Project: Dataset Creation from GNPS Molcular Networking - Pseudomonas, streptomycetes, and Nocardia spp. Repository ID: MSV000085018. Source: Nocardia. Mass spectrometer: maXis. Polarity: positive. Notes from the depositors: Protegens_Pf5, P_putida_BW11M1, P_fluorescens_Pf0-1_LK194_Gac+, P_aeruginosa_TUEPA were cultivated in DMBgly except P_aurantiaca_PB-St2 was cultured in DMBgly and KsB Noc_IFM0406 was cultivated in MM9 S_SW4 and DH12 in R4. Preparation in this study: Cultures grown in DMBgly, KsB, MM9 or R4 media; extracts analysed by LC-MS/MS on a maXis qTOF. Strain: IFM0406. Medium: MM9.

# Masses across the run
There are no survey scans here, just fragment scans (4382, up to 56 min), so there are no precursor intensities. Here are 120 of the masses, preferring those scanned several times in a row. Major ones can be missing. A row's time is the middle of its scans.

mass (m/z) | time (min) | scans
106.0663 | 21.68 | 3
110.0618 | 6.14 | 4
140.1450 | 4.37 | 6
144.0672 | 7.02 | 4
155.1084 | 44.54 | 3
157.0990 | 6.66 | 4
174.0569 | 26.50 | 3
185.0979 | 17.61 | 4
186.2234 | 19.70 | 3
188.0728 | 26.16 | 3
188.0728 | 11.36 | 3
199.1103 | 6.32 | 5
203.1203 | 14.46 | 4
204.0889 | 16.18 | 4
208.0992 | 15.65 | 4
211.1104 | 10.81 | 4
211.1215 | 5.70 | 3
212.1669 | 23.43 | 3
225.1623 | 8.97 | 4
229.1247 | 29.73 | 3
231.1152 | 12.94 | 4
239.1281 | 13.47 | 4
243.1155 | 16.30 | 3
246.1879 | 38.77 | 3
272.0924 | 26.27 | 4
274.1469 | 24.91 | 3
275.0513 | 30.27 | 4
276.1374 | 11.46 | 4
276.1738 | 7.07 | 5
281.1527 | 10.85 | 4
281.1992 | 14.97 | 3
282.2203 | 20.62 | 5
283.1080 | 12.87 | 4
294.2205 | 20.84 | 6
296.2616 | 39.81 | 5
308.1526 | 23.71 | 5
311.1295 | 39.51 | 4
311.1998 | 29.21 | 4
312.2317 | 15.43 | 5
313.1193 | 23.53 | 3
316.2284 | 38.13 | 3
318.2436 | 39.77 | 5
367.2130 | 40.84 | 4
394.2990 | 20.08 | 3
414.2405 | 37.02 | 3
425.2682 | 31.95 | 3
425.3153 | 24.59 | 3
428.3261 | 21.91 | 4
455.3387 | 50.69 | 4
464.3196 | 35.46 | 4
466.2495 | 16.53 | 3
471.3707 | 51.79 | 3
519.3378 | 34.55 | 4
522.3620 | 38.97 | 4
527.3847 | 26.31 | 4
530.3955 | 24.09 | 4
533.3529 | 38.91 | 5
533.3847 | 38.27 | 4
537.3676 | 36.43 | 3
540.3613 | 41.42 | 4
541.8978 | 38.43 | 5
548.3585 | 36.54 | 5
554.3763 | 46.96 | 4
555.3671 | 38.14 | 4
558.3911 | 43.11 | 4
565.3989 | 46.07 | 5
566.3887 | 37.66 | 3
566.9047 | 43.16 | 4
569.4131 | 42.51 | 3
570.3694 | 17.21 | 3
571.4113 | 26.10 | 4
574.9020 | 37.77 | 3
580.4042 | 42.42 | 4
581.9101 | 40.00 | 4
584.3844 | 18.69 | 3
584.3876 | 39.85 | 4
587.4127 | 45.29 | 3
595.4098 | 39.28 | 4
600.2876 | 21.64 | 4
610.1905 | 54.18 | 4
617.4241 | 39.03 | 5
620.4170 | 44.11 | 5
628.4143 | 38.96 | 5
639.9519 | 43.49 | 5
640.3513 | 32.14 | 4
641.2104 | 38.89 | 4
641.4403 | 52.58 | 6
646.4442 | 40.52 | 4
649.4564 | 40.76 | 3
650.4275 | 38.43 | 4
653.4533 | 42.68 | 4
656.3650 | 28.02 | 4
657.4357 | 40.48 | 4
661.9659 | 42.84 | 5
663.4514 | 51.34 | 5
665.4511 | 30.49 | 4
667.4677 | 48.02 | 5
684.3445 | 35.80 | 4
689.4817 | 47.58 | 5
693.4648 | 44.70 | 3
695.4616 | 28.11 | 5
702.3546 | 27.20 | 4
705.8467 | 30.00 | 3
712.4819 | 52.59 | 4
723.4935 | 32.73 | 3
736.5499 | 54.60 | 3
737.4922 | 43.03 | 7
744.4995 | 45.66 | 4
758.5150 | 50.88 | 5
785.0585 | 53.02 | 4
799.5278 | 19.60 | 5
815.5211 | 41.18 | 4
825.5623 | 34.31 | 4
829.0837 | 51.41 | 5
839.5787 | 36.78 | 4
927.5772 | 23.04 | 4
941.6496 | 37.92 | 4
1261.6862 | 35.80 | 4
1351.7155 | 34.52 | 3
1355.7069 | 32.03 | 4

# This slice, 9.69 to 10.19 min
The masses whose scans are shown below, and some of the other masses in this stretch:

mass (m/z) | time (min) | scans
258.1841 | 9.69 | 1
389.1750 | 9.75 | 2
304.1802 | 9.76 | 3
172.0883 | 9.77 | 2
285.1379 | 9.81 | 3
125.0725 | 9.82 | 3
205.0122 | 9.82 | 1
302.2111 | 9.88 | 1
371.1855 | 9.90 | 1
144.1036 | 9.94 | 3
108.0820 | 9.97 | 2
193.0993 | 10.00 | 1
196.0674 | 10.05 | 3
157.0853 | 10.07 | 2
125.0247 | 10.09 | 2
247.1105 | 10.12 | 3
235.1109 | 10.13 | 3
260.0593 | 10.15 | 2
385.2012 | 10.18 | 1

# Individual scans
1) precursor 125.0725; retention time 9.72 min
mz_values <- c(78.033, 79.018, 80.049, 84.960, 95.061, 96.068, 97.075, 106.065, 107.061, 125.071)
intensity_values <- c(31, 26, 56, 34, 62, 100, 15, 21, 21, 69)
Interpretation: Ion C6H9N2O+, likely [M+H]+ of C6H8N2O; structure open. Confidence 0.83.
Assigned peaks:
- 125.071 C6H9N2O+ precursor
- 107.061 C6H7N2+ (H2O lost)
- 97.075 C5H9N2+ (CO lost)
- 95.061 C5H7N2+ (CH2O lost)
- 80.049 C5H6N+ (CH3NO lost)
- 79.018 C5H3O+ (CH6N2 lost)
- 78.033 C5H4N+ (CH5NO lost)

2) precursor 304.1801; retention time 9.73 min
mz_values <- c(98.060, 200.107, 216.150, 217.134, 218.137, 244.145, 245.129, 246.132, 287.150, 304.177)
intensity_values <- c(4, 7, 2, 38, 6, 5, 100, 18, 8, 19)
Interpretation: Tentatively N=C(N)NCCCC1NC(=O)C(Cc2ccccc2)NC1=O or a related isomer (C15H21N5O2, [M+H]+). Confidence 0.52. Likely class: Carboxylic acids and derivatives.
Assigned peaks:
- 304.177 C15H22N5O2+ precursor
- 287.150 C15H19N4O2+ (NH3 lost)
- 245.129 C14H17N2O2+ (CH5N3 lost)
- 244.145 C14H18N3O+ (CH4N2O lost)
- 217.134 C13H17N2O+ (C2H5N3O lost)
- 200.107 C13H14NO+ (C2H8N4O lost)
Structure candidates for C15H21N5O2 [M+H]+, most likely first:
- N=C(N)NCCCC1NC(=O)C(Cc2ccccc2)NC1=O 0.44
- other 0.56

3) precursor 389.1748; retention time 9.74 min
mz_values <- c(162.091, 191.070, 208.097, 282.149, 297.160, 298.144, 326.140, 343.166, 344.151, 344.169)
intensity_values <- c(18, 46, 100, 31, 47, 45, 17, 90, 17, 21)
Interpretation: Ion C20H25N2O6+, likely [M+H]+ of C20H24N2O6; structure open. Confidence 0.97. Likely class: Carboxylic acids and derivatives.
Assigned peaks:
- 344.151 C19H22NO5+ (CH3NO lost)
- 343.166 C19H23N2O4+ (CH2O2 lost)
- 326.140 C19H20NO4+ (CH5NO2 lost)
- 298.144 C18H20NO3+ (C2H5NO3 lost)
- 297.160 C18H21N2O2+ (C2H4O4 lost)
- 282.149 C18H20NO2+ (C2H5NO4 lost)
- 208.097 C11H14NO3+ (C9H11NO3 lost)
- 191.070 C11H11O3+ (C9H14N2O3 lost)
- 162.091 C10H12NO+
Structure candidates for C20H24N2O6 [M+H]+, most likely first:
- NC(Cc1ccc(OCCOc2ccc(CC(N)C(=O)O)cc2)cc1)C(=O)O 0.14
- other 0.86

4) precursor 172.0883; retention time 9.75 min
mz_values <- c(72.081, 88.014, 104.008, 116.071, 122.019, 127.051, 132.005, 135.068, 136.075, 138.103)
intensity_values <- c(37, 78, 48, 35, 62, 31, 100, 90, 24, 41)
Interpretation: Small ions: 72.081 C4H10N+. No formula scored well. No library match.

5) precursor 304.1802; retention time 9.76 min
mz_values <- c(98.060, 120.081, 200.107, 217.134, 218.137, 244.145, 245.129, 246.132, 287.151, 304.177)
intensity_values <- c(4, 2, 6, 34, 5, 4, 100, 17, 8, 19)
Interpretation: Tentatively N=C(N)NCCCC1NC(=O)C(Cc2ccccc2)NC1=O or a related isomer (C15H21N5O2, [M+H]+). Confidence 0.52. Likely class: Carboxylic acids and derivatives.
Assigned peaks:
- 304.177 C15H22N5O2+ precursor
- 287.151 C15H19N4O2+ (NH3 lost)
- 245.129 C14H17N2O2+ (CH5N3 lost)
- 217.134 C13H17N2O+ (C2H5N3O lost)
- 200.107 C13H14NO+ (C2H8N4O lost)
- 98.060 C5H8NO+
Structure candidates for C15H21N5O2 [M+H]+, most likely first:
- N=C(N)NCCCC1NC(=O)C(Cc2ccccc2)NC1=O 0.44
- other 0.56

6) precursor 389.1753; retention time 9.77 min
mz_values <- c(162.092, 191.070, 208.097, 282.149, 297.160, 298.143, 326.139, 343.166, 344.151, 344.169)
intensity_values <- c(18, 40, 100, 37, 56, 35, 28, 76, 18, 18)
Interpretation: Ion C20H25N2O6+, likely [M+H]+ of C20H24N2O6; structure open. Confidence 0.97. Likely class: Carboxylic acids and derivatives.
Assigned peaks:
- 344.151 C19H22NO5+ (CH3NO lost)
- 343.166 C19H23N2O4+ (CH2O2 lost)
- 326.139 C19H20NO4+ (CH5NO2 lost)
- 298.143 C18H20NO3+ (C2H5NO3 lost)
- 297.160 C18H21N2O2+ (C2H4O4 lost)
- 282.149 C18H20NO2+ (C2H5NO4 lost)
- 208.097 C11H14NO3+ (C9H11NO3 lost)
- 191.070 C11H11O3+ (C9H14N2O3 lost)
- 162.092 C10H12NO+
Structure candidates for C20H24N2O6 [M+H]+, most likely first:
- NC(Cc1ccc(OCCOc2ccc(CC(N)C(=O)O)cc2)cc1)C(=O)O 0.14
- other 0.86

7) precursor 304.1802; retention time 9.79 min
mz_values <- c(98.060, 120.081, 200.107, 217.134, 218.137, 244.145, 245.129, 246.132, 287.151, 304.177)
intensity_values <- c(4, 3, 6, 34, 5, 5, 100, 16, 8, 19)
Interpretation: Tentatively N=C(N)NCCCC1NC(=O)C(Cc2ccccc2)NC1=O or a related isomer (C15H21N5O2, [M+H]+). Confidence 0.52. Likely class: Carboxylic acids and derivatives.
Assigned peaks:
- 304.177 C15H22N5O2+ precursor
- 287.151 C15H19N4O2+ (NH3 lost)
- 245.129 C14H17N2O2+ (CH5N3 lost)
- 244.145 C14H18N3O+ (CH4N2O lost)
- 217.134 C13H17N2O+ (C2H5N3O lost)
- 200.107 C13H14NO+ (C2H8N4O lost)
- 98.060 C5H8NO+
Structure candidates for C15H21N5O2 [M+H]+, most likely first:
- N=C(N)NCCCC1NC(=O)C(Cc2ccccc2)NC1=O 0.44
- other 0.56

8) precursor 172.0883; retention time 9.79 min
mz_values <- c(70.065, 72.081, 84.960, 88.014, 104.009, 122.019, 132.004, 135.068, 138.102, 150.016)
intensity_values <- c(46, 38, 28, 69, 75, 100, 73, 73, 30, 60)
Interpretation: Small ions: 72.081 C4H10N+, 70.065 C4H8N+. Possible markers: 70.065 (proline immonium). No formula scored well. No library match.

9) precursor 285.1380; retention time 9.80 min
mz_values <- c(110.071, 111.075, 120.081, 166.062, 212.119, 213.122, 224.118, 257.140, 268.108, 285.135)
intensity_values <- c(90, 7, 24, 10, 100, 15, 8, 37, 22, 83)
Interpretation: Ion formula C15H17N4O2+; adduct and structure open. Confidence 1.00. Likely class: Carboxylic acids and derivatives.
Assigned peaks:
- 285.135 C15H17N4O2+ precursor
- 268.108 C15H14N3O2+ (NH3 lost)
- 257.140 C14H17N4O+ (CO lost)
- 224.118 C14H14N3+ (CH3NO2 lost)
- 212.119 C13H14N3+ (C2H3NO2 lost)
- 166.062 C7H8N3O2+ (C8H9N lost)
- 120.081 C8H10N+ (C7H7N3O2 lost)
- 110.071 C5H8N3+ (C10H9NO2 lost)
Structure candidates, most likely first:
- CYCLO(-HIS-PHE), O=C1NC(Cc2cnc[nH]2)C(=O)NC1Cc1ccccc1 as [M+H]+ 0.49
- Phe-his, NC(Cc1ccccc1)C(=O)NC(Cc1cnc[nH]1)C(=O)O as [M+H-H2O]+ 0.14
- other 0.37

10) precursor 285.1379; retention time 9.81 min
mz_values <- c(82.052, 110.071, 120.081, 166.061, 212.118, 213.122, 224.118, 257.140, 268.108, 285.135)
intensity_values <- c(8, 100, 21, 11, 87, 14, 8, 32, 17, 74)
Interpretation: Ion formula C15H17N4O2+; adduct and structure open. Confidence 1.00. Likely class: Carboxylic acids and derivatives.
Assigned peaks:
- 285.135 C15H17N4O2+ precursor
- 268.108 C15H14N3O2+ (NH3 lost)
- 257.140 C14H17N4O+ (CO lost)
- 224.118 C14H14N3+ (CH3NO2 lost)
- 212.118 C13H14N3+ (C2H3NO2 lost)
- 166.061 C7H8N3O2+ (C8H9N lost)
- 120.081 C8H10N+ (C7H7N3O2 lost)
- 110.071 C5H8N3+ (C10H9NO2 lost)
Structure candidates, most likely first:
- CYCLO(-HIS-PHE), O=C1NC(Cc2cnc[nH]2)C(=O)NC1Cc1ccccc1 as [M+H]+ 0.49
- Phe-his, NC(Cc1ccccc1)C(=O)NC(Cc1cnc[nH]1)C(=O)O as [M+H-H2O]+ 0.14
- other 0.37

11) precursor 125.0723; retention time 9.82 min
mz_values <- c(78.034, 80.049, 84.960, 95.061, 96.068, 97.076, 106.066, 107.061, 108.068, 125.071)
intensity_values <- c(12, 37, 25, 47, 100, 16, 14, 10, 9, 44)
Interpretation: Ion C6H9N2O+, likely [M+H]+ of C6H8N2O; structure open. Confidence 0.84.
Assigned peaks:
- 125.071 C6H9N2O+ precursor
- 107.061 C6H7N2+ (H2O lost)
- 97.076 C5H9N2+ (CO lost)
- 95.061 C5H7N2+ (CH2O lost)
- 80.049 C5H6N+ (CH3NO lost)
- 78.034 C5H4N+ (CH5NO lost)

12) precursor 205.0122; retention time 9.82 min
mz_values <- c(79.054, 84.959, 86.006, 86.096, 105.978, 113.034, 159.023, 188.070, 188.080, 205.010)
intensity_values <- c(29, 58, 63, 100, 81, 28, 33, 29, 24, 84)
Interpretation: Small ions: 113.034 C4H5N2O2+. No formula scored well. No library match.

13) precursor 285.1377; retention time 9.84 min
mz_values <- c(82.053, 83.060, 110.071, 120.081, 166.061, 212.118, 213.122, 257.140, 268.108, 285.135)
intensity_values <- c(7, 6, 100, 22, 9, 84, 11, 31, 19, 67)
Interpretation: Ion formula C15H17N4O2+; adduct and structure open. Confidence 1.00. Likely class: Carboxylic acids and derivatives.
Assigned peaks:
- 285.135 C15H17N4O2+ precursor
- 268.108 C15H14N3O2+ (NH3 lost)
- 257.140 C14H17N4O+ (CO lost)
- 212.118 C13H14N3+ (C2H3NO2 lost)
- 166.061 C7H8N3O2+ (C8H9N lost)
- 120.081 C8H10N+ (C7H7N3O2 lost)
- 110.071 C5H8N3+ (C10H9NO2 lost)
- 83.060 C4H7N2+
Structure candidates, most likely first:
- CYCLO(-HIS-PHE), O=C1NC(Cc2cnc[nH]2)C(=O)NC1Cc1ccccc1 as [M+H]+ 0.49
- Phe-his, NC(Cc1ccccc1)C(=O)NC(Cc1cnc[nH]1)C(=O)O as [M+H-H2O]+ 0.14
- other 0.37

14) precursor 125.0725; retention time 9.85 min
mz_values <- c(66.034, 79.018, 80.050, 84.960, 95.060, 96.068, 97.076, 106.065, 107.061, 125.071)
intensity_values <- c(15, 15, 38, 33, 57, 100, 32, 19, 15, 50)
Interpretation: Ion C6H9N2O+, likely [M+H]+ of C6H8N2O; structure open. Confidence 0.83.
Assigned peaks:
- 125.071 C6H9N2O+ precursor
- 107.061 C6H7N2+ (H2O lost)
- 97.076 C5H9N2+ (CO lost)
- 95.060 C5H7N2+ (CH2O lost)
- 80.050 C5H6N+ (CH3NO lost)
- 79.018 C5H3O+ (CH6N2 lost)
- 66.034 C4H4N+ (C2H5NO lost)

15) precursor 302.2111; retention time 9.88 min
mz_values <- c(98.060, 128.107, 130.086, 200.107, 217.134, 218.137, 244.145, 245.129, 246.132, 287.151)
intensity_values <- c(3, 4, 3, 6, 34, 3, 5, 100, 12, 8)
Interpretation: Tentative composition C14H28N3O4+. Some main peaks are unassigned, so the spectrum may be mixed.

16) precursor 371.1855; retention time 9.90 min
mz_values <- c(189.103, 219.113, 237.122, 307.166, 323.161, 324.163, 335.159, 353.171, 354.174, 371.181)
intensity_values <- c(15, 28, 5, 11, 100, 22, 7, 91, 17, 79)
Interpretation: Precursor loses H2O to 353.171, CH2O2 + H2O to 307.166. Ranked ion formulas (unconfirmed): C17H27N2O7+ 0.61. Top candidate: [M+H]+ of C17H26N2O7. Assuming C17H27N2O7+: fragments: 353.171 C17H25N2O6+, 335.159 C17H23N2O5+, 323.161 C16H23N2O5+, 307.166 C16H23N2O4+, 237.122 C12H17N2O3+, 219.113 C12H15N2O2+, 189.103 C11H13N2O+. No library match.

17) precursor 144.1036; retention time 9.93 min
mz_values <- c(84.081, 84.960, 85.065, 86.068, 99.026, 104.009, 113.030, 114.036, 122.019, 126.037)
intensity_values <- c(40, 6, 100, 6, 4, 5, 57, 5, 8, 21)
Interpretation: Ion formula C7H14NO2+; adduct and structure open. Confidence 1.00.
Assigned peaks:
- 85.065 C5H9O+ (C2H5NO lost)
- 84.081 C5H10N+ (C2H4O2 lost)

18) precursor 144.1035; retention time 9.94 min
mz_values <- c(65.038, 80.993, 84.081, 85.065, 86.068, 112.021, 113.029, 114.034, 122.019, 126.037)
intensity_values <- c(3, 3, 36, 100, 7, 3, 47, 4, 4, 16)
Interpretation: Ion formula C7H14NO2+; adduct and structure open. Confidence 1.00.
Assigned peaks:
- 85.065 C5H9O+ (C2H5NO lost)
- 84.081 C5H10N+ (C2H4O2 lost)

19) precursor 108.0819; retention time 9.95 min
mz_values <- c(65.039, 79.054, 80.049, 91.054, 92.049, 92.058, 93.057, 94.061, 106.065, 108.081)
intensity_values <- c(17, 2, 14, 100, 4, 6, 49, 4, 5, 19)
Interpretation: Ion C7H10N+, likely [M+H]+ of C7H9N; structure open. Confidence 0.98. Likely class: Benzene and substituted derivatives.
Assigned peaks:
- 108.081 C7H10N+ precursor
- 93.057 C6H7N+•
- 92.049 C6H6N+ (CH4 lost)
- 91.054 C7H7+ (NH3 lost)
- 80.049 C5H6N+ (C2H4 lost)
- 65.039 C5H5+ (C2H5N lost)
Structure candidates for C7H9N [M+H]+, most likely first:
- o-Toluidine, Cc1ccccc1N 0.17
- 4-Methylaniline, Cc1ccc(N)cc1 0.13
- other 0.70

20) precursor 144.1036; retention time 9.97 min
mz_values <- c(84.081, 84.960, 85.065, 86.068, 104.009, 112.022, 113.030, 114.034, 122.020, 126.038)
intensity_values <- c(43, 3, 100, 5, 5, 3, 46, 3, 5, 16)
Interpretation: Ion formula C7H14NO2+; adduct and structure open. A better scan would help confirm this. Confidence 0.98.
Assigned peaks:
- 85.065 C5H9O+ (C2H5NO lost)
- 84.081 C5H10N+ (C2H4O2 lost)

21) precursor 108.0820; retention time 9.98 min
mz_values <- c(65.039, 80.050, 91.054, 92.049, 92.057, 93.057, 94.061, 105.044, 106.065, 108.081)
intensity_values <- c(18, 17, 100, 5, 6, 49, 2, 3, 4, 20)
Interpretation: Ion C7H10N+, likely [M+H]+ of C7H9N; structure open. Confidence 0.98. Likely class: Benzene and substituted derivatives.
Assigned peaks:
- 108.081 C7H10N+ precursor
- 93.057 C6H7N+•
- 92.049 C6H6N+ (CH4 lost)
- 91.054 C7H7+ (NH3 lost)
- 80.050 C5H6N+ (C2H4 lost)
- 65.039 C5H5+ (C2H5N lost)
Structure candidates for C7H9N [M+H]+, most likely first:
- o-Toluidine, Cc1ccccc1N 0.17
- 4-Methylaniline, Cc1ccc(N)cc1 0.13
- other 0.70

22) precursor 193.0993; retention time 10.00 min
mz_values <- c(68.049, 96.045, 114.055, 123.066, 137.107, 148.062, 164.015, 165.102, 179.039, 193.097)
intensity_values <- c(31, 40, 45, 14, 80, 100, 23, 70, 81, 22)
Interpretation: Ion C10H13N2O2+, likely [M+H]+ of C10H12N2O2; structure open. Confidence 0.83.
Assigned peaks:
- 165.102 C9H13N2O+ (CO lost)
- 137.107 C8H13N2+ (C2O2 lost)
- 114.055 C5H8NO2+ (C5H5N lost)
- 96.045 C5H6NO+ (C5H7NO lost)
- 68.049 C4H6N+ (C6H7NO2 lost)

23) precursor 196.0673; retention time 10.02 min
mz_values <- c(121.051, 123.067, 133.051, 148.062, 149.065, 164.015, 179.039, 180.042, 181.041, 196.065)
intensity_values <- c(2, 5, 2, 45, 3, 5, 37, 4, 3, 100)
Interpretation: Ion C7H10N5S+, likely [M+H]+ of C7H9N5S; structure open. Confidence 1.00. Likely class: Imidazopyrimidines.
Assigned peaks:
- 196.065 C7H10N5S+ precursor
- 179.039 C7H7N4S+ (NH3 lost)
- 164.015 C6H4N4S+•
- 148.062 C6H6N5+ (CH4S lost)
- 133.051 C6H5N4+ (CH5NS lost)
- 123.067 C5H7N4+ (C2H3NS lost)
- 121.051 C5H5N4+ (C2H5NS lost)
Structure candidates for C7H9N5S [M+H]+, most likely first:
- 8-methyl-2-methylsulfanyl-7H-purin-6-amine, CSc1nc(N)c2[nH]c(C)nc2n1 0.18
- 9-methyl-2-methylsulfanylpurin-6-amine, CSc1nc(N)c2ncn(C)c2n1 0.07
- 8-methyl-6-methylsulfanyl-5H-purin-2-amine, CSC1=NC(N)=NC2=NC(C)=NC21 0.04
- other 0.71

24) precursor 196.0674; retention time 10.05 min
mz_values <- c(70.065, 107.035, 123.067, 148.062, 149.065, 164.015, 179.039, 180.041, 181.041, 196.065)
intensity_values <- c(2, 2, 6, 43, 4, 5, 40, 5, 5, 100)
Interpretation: Ion C7H10N5S+, likely [M+H]+ of C7H9N5S; structure open. Confidence 1.00. Likely class: Imidazopyrimidines.
Assigned peaks:
- 196.065 C7H10N5S+ precursor
- 179.039 C7H7N4S+ (NH3 lost)
- 164.015 C6H4N4S+•
- 148.062 C6H6N5+ (CH4S lost)
- 123.067 C5H7N4+ (C2H3NS lost)
- 107.035 C4H3N4+ (C3H7NS lost)
- 70.065 C4H8N+ (C3H2N4S lost)
Structure candidates for C7H9N5S [M+H]+, most likely first:
- 8-methyl-2-methylsulfanyl-7H-purin-6-amine, CSc1nc(N)c2[nH]c(C)nc2n1 0.18
- 9-methyl-2-methylsulfanylpurin-6-amine, CSc1nc(N)c2ncn(C)c2n1 0.07
- 8-methyl-6-methylsulfanyl-5H-purin-2-amine, CSC1=NC(N)=NC2=NC(C)=NC21 0.04
- other 0.71

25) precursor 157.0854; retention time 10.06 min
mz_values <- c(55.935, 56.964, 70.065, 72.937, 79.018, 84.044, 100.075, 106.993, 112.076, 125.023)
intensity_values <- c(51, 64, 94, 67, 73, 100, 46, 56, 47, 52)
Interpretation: Small ions: 84.044 C4H6NO+. Possible markers: 84.044 (glutamate or glutamine fragment). No formula scored well. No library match.

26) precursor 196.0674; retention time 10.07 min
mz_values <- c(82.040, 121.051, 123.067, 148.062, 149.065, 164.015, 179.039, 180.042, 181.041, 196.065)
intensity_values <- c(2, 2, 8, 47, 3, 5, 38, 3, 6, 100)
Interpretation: Ion C7H10N5S+, likely [M+H]+ of C7H9N5S; structure open. Confidence 1.00. Likely class: Imidazopyrimidines.
Assigned peaks:
- 196.065 C7H10N5S+ precursor
- 179.039 C7H7N4S+ (NH3 lost)
- 164.015 C6H4N4S+•
- 148.062 C6H6N5+ (CH4S lost)
- 123.067 C5H7N4+ (C2H3NS lost)
- 82.040 C3H4N3+ (C4H6N2S lost)
Structure candidates for C7H9N5S [M+H]+, most likely first:
- 8-methyl-2-methylsulfanyl-7H-purin-6-amine, CSc1nc(N)c2[nH]c(C)nc2n1 0.18
- 9-methyl-2-methylsulfanylpurin-6-amine, CSc1nc(N)c2ncn(C)c2n1 0.07
- 8-methyl-6-methylsulfanyl-5H-purin-2-amine, CSC1=NC(N)=NC2=NC(C)=NC21 0.04
- other 0.71

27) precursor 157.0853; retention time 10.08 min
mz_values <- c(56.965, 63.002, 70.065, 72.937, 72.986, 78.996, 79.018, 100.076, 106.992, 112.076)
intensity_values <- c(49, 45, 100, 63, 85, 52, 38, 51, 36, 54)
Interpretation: No formula scored well. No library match.

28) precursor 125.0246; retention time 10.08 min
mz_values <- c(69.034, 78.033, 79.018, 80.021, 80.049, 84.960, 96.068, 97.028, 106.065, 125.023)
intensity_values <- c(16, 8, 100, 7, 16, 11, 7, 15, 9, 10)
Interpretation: Tentative composition C6H5O3+. The call may need more than this one scan. Confidence 0.84.
Assigned peaks:
- 125.023 C6H5O3+ precursor
- 97.028 C5H5O2+ (CO lost)
- 79.018 C5H3O+ (CH2O2 lost)
- 69.034 C4H5O+ (C2O2 lost)
Structure candidates for C6H4O3 [M+H]+, most likely first:
- 2,5-Furandicarboxaldehyde, O=Cc1ccc(C=O)o1 0.25
- 2-oxopyran-4-carbaldehyde, O=Cc1ccoc(=O)c1 0.09
- oxepine-2,7-dione, O=c1ccccc(=O)o1 0.07
- 7,8-dioxabicyclo[4.2.0]octa-1,3,5-trien-2-ol, Oc1cccc2ooc12 0.06
- O=c1ccccoc1=O (in silico) 0.03
- other 0.50

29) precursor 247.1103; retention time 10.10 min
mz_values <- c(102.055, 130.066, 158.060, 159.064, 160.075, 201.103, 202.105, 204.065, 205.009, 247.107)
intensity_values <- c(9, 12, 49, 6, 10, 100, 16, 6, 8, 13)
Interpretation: Ion C13H15N2O3+, likely [M+H]+ of C13H14N2O3; structure open. Confidence 0.92. Likely class: Carboxylic acids and derivatives.
Assigned peaks:
- 247.107 C13H15N2O3+ precursor
- 204.065 C11H10NO3+ (C2H5N lost)
- 201.103 C12H13N2O+ (CH2O2 lost)
- 160.075 C10H10NO+ (C3H5NO2 lost)
- 158.060 C10H8NO+ (C3H7NO2 lost)
- 130.066 C9H8N+ (C4H7NO3 lost)
- 102.055 C4H8NO2+ (C9H7NO lost)
Structure candidates for C13H14N2O3 [M+H]+, most likely first:
- CC1NC(C(=O)O)CC12C(=O)Nc1ccccc12 (in silico) 0.10
- CC1NC(C)C2(OC1=O)C(=O)Nc1ccccc12 (in silico) 0.03
- other 0.87

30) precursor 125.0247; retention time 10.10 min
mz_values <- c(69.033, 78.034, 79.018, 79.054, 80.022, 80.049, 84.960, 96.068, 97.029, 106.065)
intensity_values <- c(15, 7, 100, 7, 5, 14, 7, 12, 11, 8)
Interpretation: Tentative composition C6H5O3+. The call may need more than this one scan. Confidence 0.84.
Assigned peaks:
- 97.029 C5H5O2+ (CO lost)
- 79.018 C5H3O+ (CH2O2 lost)
- 69.033 C4H5O+ (C2O2 lost)
Structure candidates for C6H4O3 [M+H]+, most likely first:
- 2,5-Furandicarboxaldehyde, O=Cc1ccc(C=O)o1 0.25
- 2-oxopyran-4-carbaldehyde, O=Cc1ccoc(=O)c1 0.09
- oxepine-2,7-dione, O=c1ccccc(=O)o1 0.07
- 7,8-dioxabicyclo[4.2.0]octa-1,3,5-trien-2-ol, Oc1cccc2ooc12 0.06
- O=c1ccccoc1=O (in silico) 0.03
- other 0.50

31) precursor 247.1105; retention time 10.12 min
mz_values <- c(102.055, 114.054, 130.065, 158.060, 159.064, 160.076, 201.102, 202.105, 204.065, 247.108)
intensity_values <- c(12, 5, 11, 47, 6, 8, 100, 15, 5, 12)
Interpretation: Ion C13H15N2O3+, likely [M+H]+ of C13H14N2O3; structure open. Confidence 0.85. Likely class: Carboxylic acids and derivatives.
Assigned peaks:
- 247.108 C13H15N2O3+ precursor
- 204.065 C11H10NO3+ (C2H5N lost)
- 201.102 C12H13N2O+ (CH2O2 lost)
- 160.076 C10H10NO+ (C3H5NO2 lost)
- 158.060 C10H8NO+ (C3H7NO2 lost)
- 130.065 C9H8N+ (C4H7NO3 lost)
- 114.054 C5H8NO2+ (C8H7NO lost)
- 102.055 C4H8NO2+ (C9H7NO lost)

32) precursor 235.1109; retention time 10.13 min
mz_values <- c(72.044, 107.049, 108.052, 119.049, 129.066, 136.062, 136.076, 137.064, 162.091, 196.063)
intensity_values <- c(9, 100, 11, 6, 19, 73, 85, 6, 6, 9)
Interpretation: Ion C12H15N2O3+, likely [M+H]+ of C12H14N2O3; structure open. Confidence 0.95. Likely class: Carboxylic acids and derivatives.
Assigned peaks:
- 162.091 C10H12NO+ (C2H3NO2 lost)
- 136.076 C8H10NO+ (C4H5NO2 lost)
- 129.066 C5H9N2O2+ (C7H6O lost)
- 119.049 C8H7O+ (C4H8N2O2 lost)
- 107.049 C7H7O+ (C5H8N2O2 lost)
- 72.044 C3H6NO+ (C9H9NO2 lost)
Structure candidates for C12H14N2O3 [M+H]+, most likely first:
- cyclo(L-Tyr-Ala), CC1NC(=O)C(Cc2ccc(O)cc2)NC1=O 0.44
- other 0.56

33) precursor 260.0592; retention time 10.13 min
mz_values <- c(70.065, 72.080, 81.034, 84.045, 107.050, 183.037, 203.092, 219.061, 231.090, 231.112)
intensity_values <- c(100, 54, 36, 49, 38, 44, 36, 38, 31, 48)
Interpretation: Small ions: 107.050 C7H7O+, 84.045 C4H6NO+, 81.034 C5H5O+, 72.080 C4H10N+, 70.065 C4H8N+. Possible markers: 84.045 (glutamate or glutamine fragment), 70.065 (proline immonium). Ranked ion formulas (unconfirmed): C13H10NO5+ 0.34. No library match.

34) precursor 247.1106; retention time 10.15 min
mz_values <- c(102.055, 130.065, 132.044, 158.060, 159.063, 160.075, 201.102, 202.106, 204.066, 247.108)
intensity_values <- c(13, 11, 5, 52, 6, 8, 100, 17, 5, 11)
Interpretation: Ion C13H15N2O3+, likely [M+H]+ of C13H14N2O3; structure open. Confidence 0.94. Likely class: Carboxylic acids and derivatives.
Assigned peaks:
- 247.108 C13H15N2O3+ precursor
- 204.066 C11H10NO3+ (C2H5N lost)
- 201.102 C12H13N2O+ (CH2O2 lost)
- 160.075 C10H10NO+ (C3H5NO2 lost)
- 158.060 C10H8NO+ (C3H7NO2 lost)
- 132.044 C8H6NO+ (C5H9NO2 lost)
- 130.065 C9H8N+ (C4H7NO3 lost)
- 102.055 C4H8NO2+ (C9H7NO lost)
Structure candidates for C13H14N2O3 [M+H]+, most likely first:
- CC1NC(C(=O)O)CC12C(=O)Nc1ccccc12 (in silico) 0.10
- CC1NC(C)C2(OC1=O)C(=O)Nc1ccccc12 (in silico) 0.03
- other 0.87

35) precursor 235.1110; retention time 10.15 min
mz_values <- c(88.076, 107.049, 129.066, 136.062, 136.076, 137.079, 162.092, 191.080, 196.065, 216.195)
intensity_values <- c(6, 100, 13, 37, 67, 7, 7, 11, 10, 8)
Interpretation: Ion C12H15N2O3+, likely [M+H]+ of C12H14N2O3; structure open. Confidence 0.95. Likely class: Carboxylic acids and derivatives.
Assigned peaks:
- 191.080 C10H11N2O2+ (C2H4O lost)
- 162.092 C10H12NO+ (C2H3NO2 lost)
- 136.076 C8H10NO+ (C4H5NO2 lost)
- 136.062 C7H8N2O+•
- 129.066 C5H9N2O2+ (C7H6O lost)
- 107.049 C7H7O+ (C5H8N2O2 lost)
- 88.076 C4H10NO+ (C8H5NO2 lost)
Structure candidates for C12H14N2O3 [M+H]+, most likely first:
- cyclo(L-Tyr-Ala), CC1NC(=O)C(Cc2ccc(O)cc2)NC1=O 0.44
- other 0.56

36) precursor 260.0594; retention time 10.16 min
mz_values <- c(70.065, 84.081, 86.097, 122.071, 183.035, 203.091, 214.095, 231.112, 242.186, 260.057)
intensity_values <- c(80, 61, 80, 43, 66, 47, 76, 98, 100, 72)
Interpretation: Small ions: 86.097 C5H12N+, 84.081 C5H10N+, 70.065 C4H8N+. Possible markers: 86.097 (leucine or isoleucine immonium), 84.081 (lysine or pipecolate immonium), 70.065 (proline immonium). No formula scored well. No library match.

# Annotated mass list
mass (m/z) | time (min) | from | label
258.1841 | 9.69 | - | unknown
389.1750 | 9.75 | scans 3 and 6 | probably C20H24N2O6 [M+H]+
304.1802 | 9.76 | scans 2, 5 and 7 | tentatively N=C(N)NCCCC1NC(=O)C(Cc2ccccc2)NC1=O or an isomer, C15H21N5O2 [M+H]+
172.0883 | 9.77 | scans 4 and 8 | unknown
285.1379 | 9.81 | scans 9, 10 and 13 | C15H17N4O2+
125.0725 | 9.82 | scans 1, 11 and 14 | probably C6H8N2O [M+H]+
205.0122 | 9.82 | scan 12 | unknown
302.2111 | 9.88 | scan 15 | tentatively C14H28N3O4+ (the spectrum may be mixed)
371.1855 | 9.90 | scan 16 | unknown
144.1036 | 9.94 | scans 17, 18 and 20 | C7H14NO2+
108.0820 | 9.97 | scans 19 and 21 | probably C7H9N [M+H]+
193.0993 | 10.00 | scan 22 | probably C10H12N2O2 [M+H]+
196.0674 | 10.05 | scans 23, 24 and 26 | probably C7H9N5S [M+H]+
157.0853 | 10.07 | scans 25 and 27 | unknown
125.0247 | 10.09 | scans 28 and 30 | tentatively C6H5O3+
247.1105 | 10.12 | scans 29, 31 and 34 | probably C13H14N2O3 [M+H]+
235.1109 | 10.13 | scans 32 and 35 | probably C12H14N2O3 [M+H]+
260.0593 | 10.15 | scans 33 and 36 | unknown
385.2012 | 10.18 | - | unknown